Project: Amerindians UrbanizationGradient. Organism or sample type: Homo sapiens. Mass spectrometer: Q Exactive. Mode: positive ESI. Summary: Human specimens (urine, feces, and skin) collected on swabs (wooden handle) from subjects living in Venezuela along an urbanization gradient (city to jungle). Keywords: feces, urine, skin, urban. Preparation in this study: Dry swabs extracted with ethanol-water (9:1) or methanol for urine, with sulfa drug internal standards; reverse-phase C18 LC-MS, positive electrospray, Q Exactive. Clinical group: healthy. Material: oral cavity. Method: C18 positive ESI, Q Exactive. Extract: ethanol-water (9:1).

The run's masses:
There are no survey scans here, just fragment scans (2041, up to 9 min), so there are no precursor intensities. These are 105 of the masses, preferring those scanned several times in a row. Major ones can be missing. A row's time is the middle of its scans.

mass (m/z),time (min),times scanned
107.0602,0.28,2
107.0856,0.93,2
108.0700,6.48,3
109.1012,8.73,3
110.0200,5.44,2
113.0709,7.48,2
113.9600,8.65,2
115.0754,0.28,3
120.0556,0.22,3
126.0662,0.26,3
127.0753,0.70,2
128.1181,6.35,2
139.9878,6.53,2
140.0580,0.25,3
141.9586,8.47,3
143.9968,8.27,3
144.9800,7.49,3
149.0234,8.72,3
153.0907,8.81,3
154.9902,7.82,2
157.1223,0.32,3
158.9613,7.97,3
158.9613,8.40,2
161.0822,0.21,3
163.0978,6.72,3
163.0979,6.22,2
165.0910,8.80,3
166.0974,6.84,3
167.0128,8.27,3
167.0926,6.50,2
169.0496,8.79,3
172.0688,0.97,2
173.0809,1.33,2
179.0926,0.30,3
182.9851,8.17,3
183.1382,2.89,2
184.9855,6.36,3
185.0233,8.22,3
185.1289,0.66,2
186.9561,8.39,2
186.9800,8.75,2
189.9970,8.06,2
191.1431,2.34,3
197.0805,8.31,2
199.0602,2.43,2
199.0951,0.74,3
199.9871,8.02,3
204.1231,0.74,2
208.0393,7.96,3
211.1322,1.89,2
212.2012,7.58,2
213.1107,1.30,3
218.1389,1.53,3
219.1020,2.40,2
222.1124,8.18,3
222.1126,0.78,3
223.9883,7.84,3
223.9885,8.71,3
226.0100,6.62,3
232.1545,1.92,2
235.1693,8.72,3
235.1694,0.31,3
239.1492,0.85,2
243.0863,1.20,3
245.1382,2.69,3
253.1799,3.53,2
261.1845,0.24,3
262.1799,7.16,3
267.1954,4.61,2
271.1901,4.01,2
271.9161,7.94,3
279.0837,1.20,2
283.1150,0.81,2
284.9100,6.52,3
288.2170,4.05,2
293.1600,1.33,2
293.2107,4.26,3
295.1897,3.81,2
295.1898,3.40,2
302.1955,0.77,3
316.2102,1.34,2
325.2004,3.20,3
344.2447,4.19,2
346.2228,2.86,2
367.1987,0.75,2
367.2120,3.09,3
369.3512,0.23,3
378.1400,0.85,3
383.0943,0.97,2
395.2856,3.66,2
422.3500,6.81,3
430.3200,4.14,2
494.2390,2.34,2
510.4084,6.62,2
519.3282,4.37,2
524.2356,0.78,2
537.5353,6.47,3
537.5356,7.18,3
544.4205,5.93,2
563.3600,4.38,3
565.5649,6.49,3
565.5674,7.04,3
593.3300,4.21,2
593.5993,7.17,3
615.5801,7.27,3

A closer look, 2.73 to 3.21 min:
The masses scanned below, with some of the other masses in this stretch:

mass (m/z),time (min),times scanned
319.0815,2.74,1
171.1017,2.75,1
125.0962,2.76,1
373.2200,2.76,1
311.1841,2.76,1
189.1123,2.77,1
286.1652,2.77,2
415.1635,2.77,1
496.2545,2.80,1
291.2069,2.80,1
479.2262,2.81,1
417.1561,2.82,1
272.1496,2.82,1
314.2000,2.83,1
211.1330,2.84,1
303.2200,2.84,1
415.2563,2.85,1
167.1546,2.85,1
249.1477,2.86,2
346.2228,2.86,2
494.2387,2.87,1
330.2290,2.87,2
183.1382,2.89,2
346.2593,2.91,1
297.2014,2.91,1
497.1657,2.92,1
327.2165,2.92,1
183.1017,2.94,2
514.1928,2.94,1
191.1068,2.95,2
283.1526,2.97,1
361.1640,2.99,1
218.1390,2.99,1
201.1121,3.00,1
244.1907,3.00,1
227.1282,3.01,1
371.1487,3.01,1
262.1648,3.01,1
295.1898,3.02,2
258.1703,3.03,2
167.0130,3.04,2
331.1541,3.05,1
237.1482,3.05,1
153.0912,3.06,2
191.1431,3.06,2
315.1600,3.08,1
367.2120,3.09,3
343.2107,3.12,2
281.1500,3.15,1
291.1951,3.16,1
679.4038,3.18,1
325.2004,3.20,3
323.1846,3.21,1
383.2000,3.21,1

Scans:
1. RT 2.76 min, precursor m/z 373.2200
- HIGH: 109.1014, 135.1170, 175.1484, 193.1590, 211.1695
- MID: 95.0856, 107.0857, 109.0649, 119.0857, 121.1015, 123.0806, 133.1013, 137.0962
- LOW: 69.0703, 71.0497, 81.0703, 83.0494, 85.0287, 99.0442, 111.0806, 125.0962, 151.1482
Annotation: Likely formula C19H32O7 ([M+H]+, ion C19H33O7+).
Fragment ions: 211.1695 C13H23O2+; 193.1590 C13H21O+; 175.1484 C13H19+; 151.1482 C11H19+; 137.0962 C9H13O+; 135.1170 C10H15+; 119.0857 C9H11+; 111.0806 C7H11O+; 109.1014 C8H13+; 109.0649 C7H9O+; 107.0857 C8H11+; 99.0442 C5H7O2+; 95.0856 C7H11+; 85.0287 C4H5O2+; 83.0494 C5H7O+; 81.0703 C6H9+; 71.0497 C4H7O+; 69.0703 C5H9+
Ranked candidates for C19H32O7 [M+H]+: CC1=CC(=O)CC(C)(C)C1CCC(C)OC1OC(CO)C(O)C(O)C1O (0.12); none of these (0.88)

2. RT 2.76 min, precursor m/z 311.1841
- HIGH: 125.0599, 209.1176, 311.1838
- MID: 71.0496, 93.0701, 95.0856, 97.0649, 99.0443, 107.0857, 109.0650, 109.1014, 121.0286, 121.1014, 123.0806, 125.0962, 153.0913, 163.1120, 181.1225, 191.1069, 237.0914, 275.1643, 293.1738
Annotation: Best ion formula, uncertain: C17H27O5+. A better scan would help confirm this.
Fragment ions: 311.1838 precursor; 293.1738 C17H25O4+; 275.1643 C17H23O3+; 209.1176 C12H17O3+; 191.1069 C12H15O2+; 181.1225 C11H17O2+; 163.1120 C11H15O+; 153.0913 C9H13O2+; 125.0599 C7H9O2+; 121.0286 C7H5O2+; 109.1014 C8H13+; 109.0650 C7H9O+; 107.0857 C8H11+; 99.0443 C5H7O2+; 97.0649 C6H9O+; 95.0856 C7H11+; 93.0701 C7H9+; 71.0496 C4H7O+

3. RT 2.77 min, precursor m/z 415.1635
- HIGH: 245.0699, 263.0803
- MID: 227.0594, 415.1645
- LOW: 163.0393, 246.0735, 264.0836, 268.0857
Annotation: Ranked ion formulas (unconfirmed): C17H27N4O6S+ 0.10.

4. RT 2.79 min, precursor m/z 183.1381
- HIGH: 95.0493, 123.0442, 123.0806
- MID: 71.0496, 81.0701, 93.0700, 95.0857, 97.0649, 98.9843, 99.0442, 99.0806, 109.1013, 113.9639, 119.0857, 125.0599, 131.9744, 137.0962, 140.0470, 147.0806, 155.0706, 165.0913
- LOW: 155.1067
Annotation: Likely formula C11H18O2 ([M+H]+, ion C11H19O2+).
Fragment ions: 155.1067 C9H15O2+; 137.0962 C9H13O+; 125.0599 C7H9O2+; 119.0857 C9H11+; 109.1013 C8H13+; 99.0806 C6H11O+; 99.0442 C5H7O2+; 97.0649 C6H9O+; 95.0857 C7H11+; 95.0493 C6H7O+; 93.0700 C7H9+; 81.0701 C6H9+; 71.0496 C4H7O+

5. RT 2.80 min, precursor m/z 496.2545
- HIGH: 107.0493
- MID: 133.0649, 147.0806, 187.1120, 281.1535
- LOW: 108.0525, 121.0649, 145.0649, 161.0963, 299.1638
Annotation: [M+NH4]+ of C25H34O9; a weak lead is OCC1OC(OC(CCc2ccc(O)cc2)CC(O)CCc2ccc(O)cc2)C(O)C(O)C1O or something close to it.
Fragment ions: 187.1120 C13H15O+; 161.0963 C11H13O+; 147.0806 C10H11O+; 133.0649 C9H9O+; 107.0493 C7H7O+

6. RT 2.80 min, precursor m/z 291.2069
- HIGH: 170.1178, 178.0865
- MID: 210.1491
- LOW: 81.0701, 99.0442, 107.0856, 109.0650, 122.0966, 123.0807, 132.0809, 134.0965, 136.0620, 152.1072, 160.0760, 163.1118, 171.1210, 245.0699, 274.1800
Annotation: Best ion formula, uncertain: C17H27N2O2+. A better scan would help confirm this.
Fragment ions: 210.1491 C12H20NO2+; 178.0865 C10H12NO2+; 170.1178 C9H16NO2+; 160.0760 C10H10NO+; 152.1072 C9H14NO+

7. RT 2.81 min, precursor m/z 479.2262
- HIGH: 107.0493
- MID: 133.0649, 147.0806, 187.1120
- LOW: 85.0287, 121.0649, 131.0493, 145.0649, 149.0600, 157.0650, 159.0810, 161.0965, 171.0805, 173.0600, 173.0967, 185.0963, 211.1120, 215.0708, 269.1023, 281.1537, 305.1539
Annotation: Comes out with scan 5, and the two masses fit one molecule, C25H34O9, as [M+NH4]+ there and [M+H]+ here. [M+H]+ of C25H34O9; a weak lead is OCC1OC(OC(CCc2ccc(O)cc2)CC(O)CCc2ccc(O)cc2)C(O)C(O)C1O or something close to it.
Fragment ions: 281.1537 C19H21O2+; 187.1120 C13H15O+; 173.0600 C11H9O2+; 161.0965 C11H13O+; 157.0650 C11H9O+; 149.0600 C9H9O2+; 147.0806 C10H11O+; 145.0649 C10H9O+; 133.0649 C9H9O+; 131.0493 C9H7O+; 121.0649 C8H9O+; 107.0493 C7H7O+

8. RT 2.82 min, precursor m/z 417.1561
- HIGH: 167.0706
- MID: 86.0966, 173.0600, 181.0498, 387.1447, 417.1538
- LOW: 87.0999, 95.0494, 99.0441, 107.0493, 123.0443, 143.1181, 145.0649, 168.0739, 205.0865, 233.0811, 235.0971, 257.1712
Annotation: Ranked ion formulas (unconfirmed): C23H21N4O4+ 0.24. Neutral losses: CH2O to 387.1447. By mass alone: 86.0966 C5H12N+.

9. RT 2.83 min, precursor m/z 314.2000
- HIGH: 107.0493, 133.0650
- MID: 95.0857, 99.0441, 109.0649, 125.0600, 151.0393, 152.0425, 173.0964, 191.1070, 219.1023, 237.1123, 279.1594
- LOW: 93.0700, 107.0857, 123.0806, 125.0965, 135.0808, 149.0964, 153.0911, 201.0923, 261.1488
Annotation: By mass alone: 149.0964 C10H13O+, 107.0857 C8H11+, 95.0857 C7H11+, 93.0700 C7H9+.

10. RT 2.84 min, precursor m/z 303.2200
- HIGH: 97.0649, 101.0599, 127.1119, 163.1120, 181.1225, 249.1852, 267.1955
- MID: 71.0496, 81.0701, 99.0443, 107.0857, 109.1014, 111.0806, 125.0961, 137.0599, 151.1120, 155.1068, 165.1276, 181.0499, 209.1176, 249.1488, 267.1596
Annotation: By mass alone: 109.1014 C8H13+, 81.0701 C6H9+, 71.0496 C4H7O+.

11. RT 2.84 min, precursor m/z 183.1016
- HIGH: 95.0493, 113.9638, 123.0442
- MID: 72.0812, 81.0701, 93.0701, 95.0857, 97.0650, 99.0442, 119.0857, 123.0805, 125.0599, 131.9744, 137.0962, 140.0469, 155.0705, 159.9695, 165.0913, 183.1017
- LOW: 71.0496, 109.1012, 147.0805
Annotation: Likely formula C10H14O3 ([M+H]+, ion C10H15O3+).
Fragment ions: 183.1017 precursor; 165.0913 C10H13O2+; 155.0705 C8H11O3+; 147.0805 C10H11O+; 140.0469 C7H8O3+•; 137.0962 C9H13O+; 125.0599 C7H9O2+; 123.0442 C7H7O2+; 119.0857 C9H11+; 109.1012 C8H13+; 99.0442 C5H7O2+; 97.0650 C6H9O+; 95.0857 C7H11+; 95.0493 C6H7O+; 93.0701 C7H9+; 81.0701 C6H9+; 71.0496 C4H7O+

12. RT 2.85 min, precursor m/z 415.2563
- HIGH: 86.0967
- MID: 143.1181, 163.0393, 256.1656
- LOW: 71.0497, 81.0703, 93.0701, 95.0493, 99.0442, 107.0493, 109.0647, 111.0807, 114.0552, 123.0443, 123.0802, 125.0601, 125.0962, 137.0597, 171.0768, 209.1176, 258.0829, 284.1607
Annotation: Likely formula C19H34N4O6 ([M+H]+, ion C19H35N4O6+). A better scan would help confirm this.
Fragment ions: 284.1607 C13H22N3O4+; 256.1656 C12H22N3O3+; 209.1176 C12H17O3+; 163.0393 C9H7O3+; 143.1181 C7H15N2O+; 137.0597 C8H9O2+; 123.0443 C7H7O2+; 114.0552 C5H8NO2+; 107.0493 C7H7O+; 99.0442 C5H7O2+; 86.0967 C5H12N+

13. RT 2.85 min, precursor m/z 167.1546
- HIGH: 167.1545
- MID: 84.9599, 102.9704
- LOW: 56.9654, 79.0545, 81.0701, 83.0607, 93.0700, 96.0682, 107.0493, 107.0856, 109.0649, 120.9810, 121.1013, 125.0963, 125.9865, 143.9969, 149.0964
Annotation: Best ion formula, uncertain: C10H19N2+. The call may need more than this one scan.

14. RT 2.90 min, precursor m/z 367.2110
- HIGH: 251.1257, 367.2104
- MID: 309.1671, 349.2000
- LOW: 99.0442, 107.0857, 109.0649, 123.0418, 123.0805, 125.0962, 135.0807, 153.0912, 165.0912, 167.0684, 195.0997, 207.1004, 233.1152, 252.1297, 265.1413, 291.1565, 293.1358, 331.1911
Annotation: Reads as magnesium adduct ion (MgC16H36O5Cl+).

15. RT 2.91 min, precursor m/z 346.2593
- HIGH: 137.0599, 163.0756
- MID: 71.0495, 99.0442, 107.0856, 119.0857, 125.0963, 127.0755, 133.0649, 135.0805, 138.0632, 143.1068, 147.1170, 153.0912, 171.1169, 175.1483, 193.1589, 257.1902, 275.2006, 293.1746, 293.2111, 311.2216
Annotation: Likely formula C18H32O5 ([M+NH4]+, ion C18H36NO5+).
Fragment ions: 311.2216 C18H31O4+; 293.2111 C18H29O3+; 275.2006 C18H27O2+; 257.1902 C18H25O+; 175.1483 C13H19+; 171.1169 C13H15+; 163.0756 C10H11O2+; 153.0912 C9H13O2+; 147.1170 C11H15+; 143.1068 C8H15O2+; 137.0599 C8H9O2+; 133.0649 C9H9O+; 127.0755 C7H11O2+; 119.0857 C9H11+; 107.0856 C8H11+; 99.0442 C5H7O2+; 71.0495 C4H7O+

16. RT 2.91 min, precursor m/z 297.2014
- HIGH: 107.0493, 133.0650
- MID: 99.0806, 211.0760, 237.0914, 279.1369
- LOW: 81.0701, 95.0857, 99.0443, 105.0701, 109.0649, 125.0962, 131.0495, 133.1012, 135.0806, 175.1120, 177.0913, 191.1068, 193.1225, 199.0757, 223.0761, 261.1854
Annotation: By mass alone: 105.0701 C8H9+, 95.0857 C7H11+, 81.0701 C6H9+.

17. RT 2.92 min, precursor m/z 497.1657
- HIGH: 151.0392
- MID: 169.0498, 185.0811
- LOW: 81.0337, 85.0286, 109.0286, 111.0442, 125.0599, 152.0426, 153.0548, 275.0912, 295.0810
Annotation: [M+H]+ of C23H28O12; a weak lead is COc1cc(C(=O)OCC2OC(Oc3cc(OC)c(OC)c(OC)c3)C(O)C(O)C2O)ccc1O or something close to it.
Fragment ions: 295.0810 C14H15O7+; 185.0811 C9H13O4+; 169.0498 C8H9O4+; 153.0548 C8H9O3+; 151.0392 C8H7O3+; 125.0599 C7H9O2+

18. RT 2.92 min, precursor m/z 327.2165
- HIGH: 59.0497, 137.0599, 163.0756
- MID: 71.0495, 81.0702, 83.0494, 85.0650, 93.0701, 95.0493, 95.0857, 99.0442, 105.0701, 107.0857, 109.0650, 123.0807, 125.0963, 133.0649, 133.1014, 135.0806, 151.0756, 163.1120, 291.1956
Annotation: Likely formula C18H30O5 ([M+H]+, ion C18H31O5+).
Fragment ions: 291.1956 C18H27O3+; 163.1120 C11H15O+; 163.0756 C10H11O2+; 151.0756 C9H11O2+; 137.0599 C8H9O2+; 133.0649 C9H9O+; 109.0650 C7H9O+; 107.0857 C8H11+; 105.0701 C8H9+; 99.0442 C5H7O2+; 95.0857 C7H11+; 95.0493 C6H7O+; 93.0701 C7H9+; 85.0650 C5H9O+; 83.0494 C5H7O+; 81.0702 C6H9+; 71.0495 C4H7O+; 59.0497 C3H7O+

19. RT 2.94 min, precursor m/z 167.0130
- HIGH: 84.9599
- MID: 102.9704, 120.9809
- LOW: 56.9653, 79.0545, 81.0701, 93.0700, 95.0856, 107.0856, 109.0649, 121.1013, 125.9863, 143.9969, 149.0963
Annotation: Likely inorganic or metal-containing ion.

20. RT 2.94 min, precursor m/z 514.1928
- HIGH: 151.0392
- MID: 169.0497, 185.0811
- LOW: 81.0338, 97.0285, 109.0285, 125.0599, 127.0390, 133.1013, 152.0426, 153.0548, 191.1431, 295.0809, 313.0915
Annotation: Appears at about the same time as scan 17, and together they fit one molecule, C23H28O12, as [M+H]+ there and [M+NH4]+ here. [M+NH4]+ of C23H28O12; a weak lead is COc1cc(C(=O)OCC2OC(Oc3cc(OC)c(OC)c(OC)c3)C(O)C(O)C2O)ccc1O or something close to it.
Fragment ions: 313.0915 C14H17O8+; 295.0809 C14H15O7+; 185.0811 C9H13O4+; 169.0497 C8H9O4+; 153.0548 C8H9O3+; 151.0392 C8H7O3+; 125.0599 C7H9O2+
Ranked candidates for C23H28O12 [M+NH4]+: COc1cc(C(=O)OCC2OC(Oc3cc(OC)c(OC)c(OC)c3)C(O)C(O)C2O)ccc1O (0.30); none of these (0.70)

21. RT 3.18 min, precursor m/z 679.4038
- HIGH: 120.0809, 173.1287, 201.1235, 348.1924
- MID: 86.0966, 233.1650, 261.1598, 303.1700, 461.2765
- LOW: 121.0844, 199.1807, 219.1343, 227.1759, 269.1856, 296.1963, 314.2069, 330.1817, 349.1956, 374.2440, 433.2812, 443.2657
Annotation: Likely formula C33H54N6O9 ([M+H]+, ion C33H55N6O9+).
Fragment ions: 348.1924 C18H26N3O4+; 330.1817 C18H24N3O3+; 303.1700 C17H23N2O3+; 261.1598 C15H21N2O2+; 233.1650 C14H21N2O+; 227.1759 C12H23N2O2+; 201.1235 C9H17N2O3+; 199.1807 C11H23N2O+; 173.1287 C8H17N2O2+; 120.0809 C8H10N+; 86.0966 C5H12N+

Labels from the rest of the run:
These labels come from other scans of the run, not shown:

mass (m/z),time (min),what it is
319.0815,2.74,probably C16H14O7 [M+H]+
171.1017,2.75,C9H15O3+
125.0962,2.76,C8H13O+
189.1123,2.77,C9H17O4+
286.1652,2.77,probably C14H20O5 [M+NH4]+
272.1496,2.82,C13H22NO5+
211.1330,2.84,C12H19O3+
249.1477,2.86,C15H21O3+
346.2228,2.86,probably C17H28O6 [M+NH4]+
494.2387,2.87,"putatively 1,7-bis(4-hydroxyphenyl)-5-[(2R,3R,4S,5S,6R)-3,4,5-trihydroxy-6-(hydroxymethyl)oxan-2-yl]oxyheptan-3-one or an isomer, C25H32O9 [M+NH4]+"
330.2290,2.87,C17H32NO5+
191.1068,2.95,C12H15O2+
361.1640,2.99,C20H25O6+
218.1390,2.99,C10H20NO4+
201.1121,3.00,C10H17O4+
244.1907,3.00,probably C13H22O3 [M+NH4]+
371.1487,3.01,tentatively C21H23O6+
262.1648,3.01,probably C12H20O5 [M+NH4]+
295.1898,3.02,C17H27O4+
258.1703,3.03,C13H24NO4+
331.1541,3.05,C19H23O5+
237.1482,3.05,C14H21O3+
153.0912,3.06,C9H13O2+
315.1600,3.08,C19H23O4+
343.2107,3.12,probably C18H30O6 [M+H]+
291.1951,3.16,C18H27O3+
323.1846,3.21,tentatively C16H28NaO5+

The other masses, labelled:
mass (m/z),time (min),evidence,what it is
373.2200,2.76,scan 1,probably C19H32O7 [M+H]+
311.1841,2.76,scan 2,tentatively C17H27O5+
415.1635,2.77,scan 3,no label
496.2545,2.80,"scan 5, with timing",probably [M+NH4]+ of the molecule that gives 479.2262 (C25H34O9)
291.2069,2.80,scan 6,tentatively C17H27N2O2+
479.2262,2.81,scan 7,"tentatively OCC1OC(OC(CCc2ccc(O)cc2)CC(O)CCc2ccc(O)cc2)C(O)C(O)C1O or an isomer, C25H34O9 [M+H]+"
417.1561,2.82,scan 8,no label
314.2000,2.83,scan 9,no label
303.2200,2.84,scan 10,no label
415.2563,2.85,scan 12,probably C19H34N4O6 [M+H]+
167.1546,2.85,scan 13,tentatively C10H19N2+
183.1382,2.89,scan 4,probably C11H18O2 [M+H]+
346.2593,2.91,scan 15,probably C18H32O5 [M+NH4]+
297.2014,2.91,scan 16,no label
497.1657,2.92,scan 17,"tentatively COc1cc(C(=O)OCC2OC(Oc3cc(OC)c(OC)c(OC)c3)C(O)C(O)C2O)ccc1O or an isomer, C23H28O12 [M+H]+"
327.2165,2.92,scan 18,probably C18H30O5 [M+H]+
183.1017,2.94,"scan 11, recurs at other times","probably C10H14O3 [M+H]+ (perhaps background, or a peak's tail)"
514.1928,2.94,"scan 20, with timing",probably [M+NH4]+ of the molecule that gives 497.1657 (C23H28O12)
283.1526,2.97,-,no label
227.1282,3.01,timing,probably [M+H-H2O]+ of the molecule that gives 262.1648 (C12H20O5)
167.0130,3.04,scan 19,probably an inorganic or metal-containing ion
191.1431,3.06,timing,probably [M+H-2H2O]+ of the molecule that gives 244.1907 (C13H22O3)
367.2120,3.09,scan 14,probably a magnesium adduct ion
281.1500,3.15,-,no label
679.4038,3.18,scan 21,probably C33H54N6O9 [M+H]+
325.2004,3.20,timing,probably [M+H-H2O]+ of the molecule that gives 343.2107 (C18H30O6)
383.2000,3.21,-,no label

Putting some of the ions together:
- At 2.81 min, 2 masses probably come from one molecule, tentatively OCC1OC(OC(CCc2ccc(O)cc2)CC(O)CCc2ccc(O)cc2)C(O)C(O)C1O or an isomer (C25H34O9): 479.2262 [M+H]+ and 496.2545 [M+NH4]+.
- At 2.92 min, 2 masses probably come from one molecule, tentatively COc1cc(C(=O)OCC2OC(Oc3cc(OC)c(OC)c(OC)c3)C(O)C(O)C2O)ccc1O or an isomer (C23H28O12): 497.1657 [M+H]+ and 514.1928 [M+NH4]+.
- At 3.00 min, 2 masses probably come from one molecule, C13H22O3: 244.1907 [M+NH4]+ and 191.1431 [M+H-2H2O]+.
- At 3.01 min, 2 masses probably come from one molecule, C12H20O5: 262.1648 [M+NH4]+ and 227.1282 [M+H-H2O]+.
- At 3.12 min, 2 masses probably come from one molecule, C18H30O6: 343.2107 [M+H]+ and 325.2004 [M+H-H2O]+.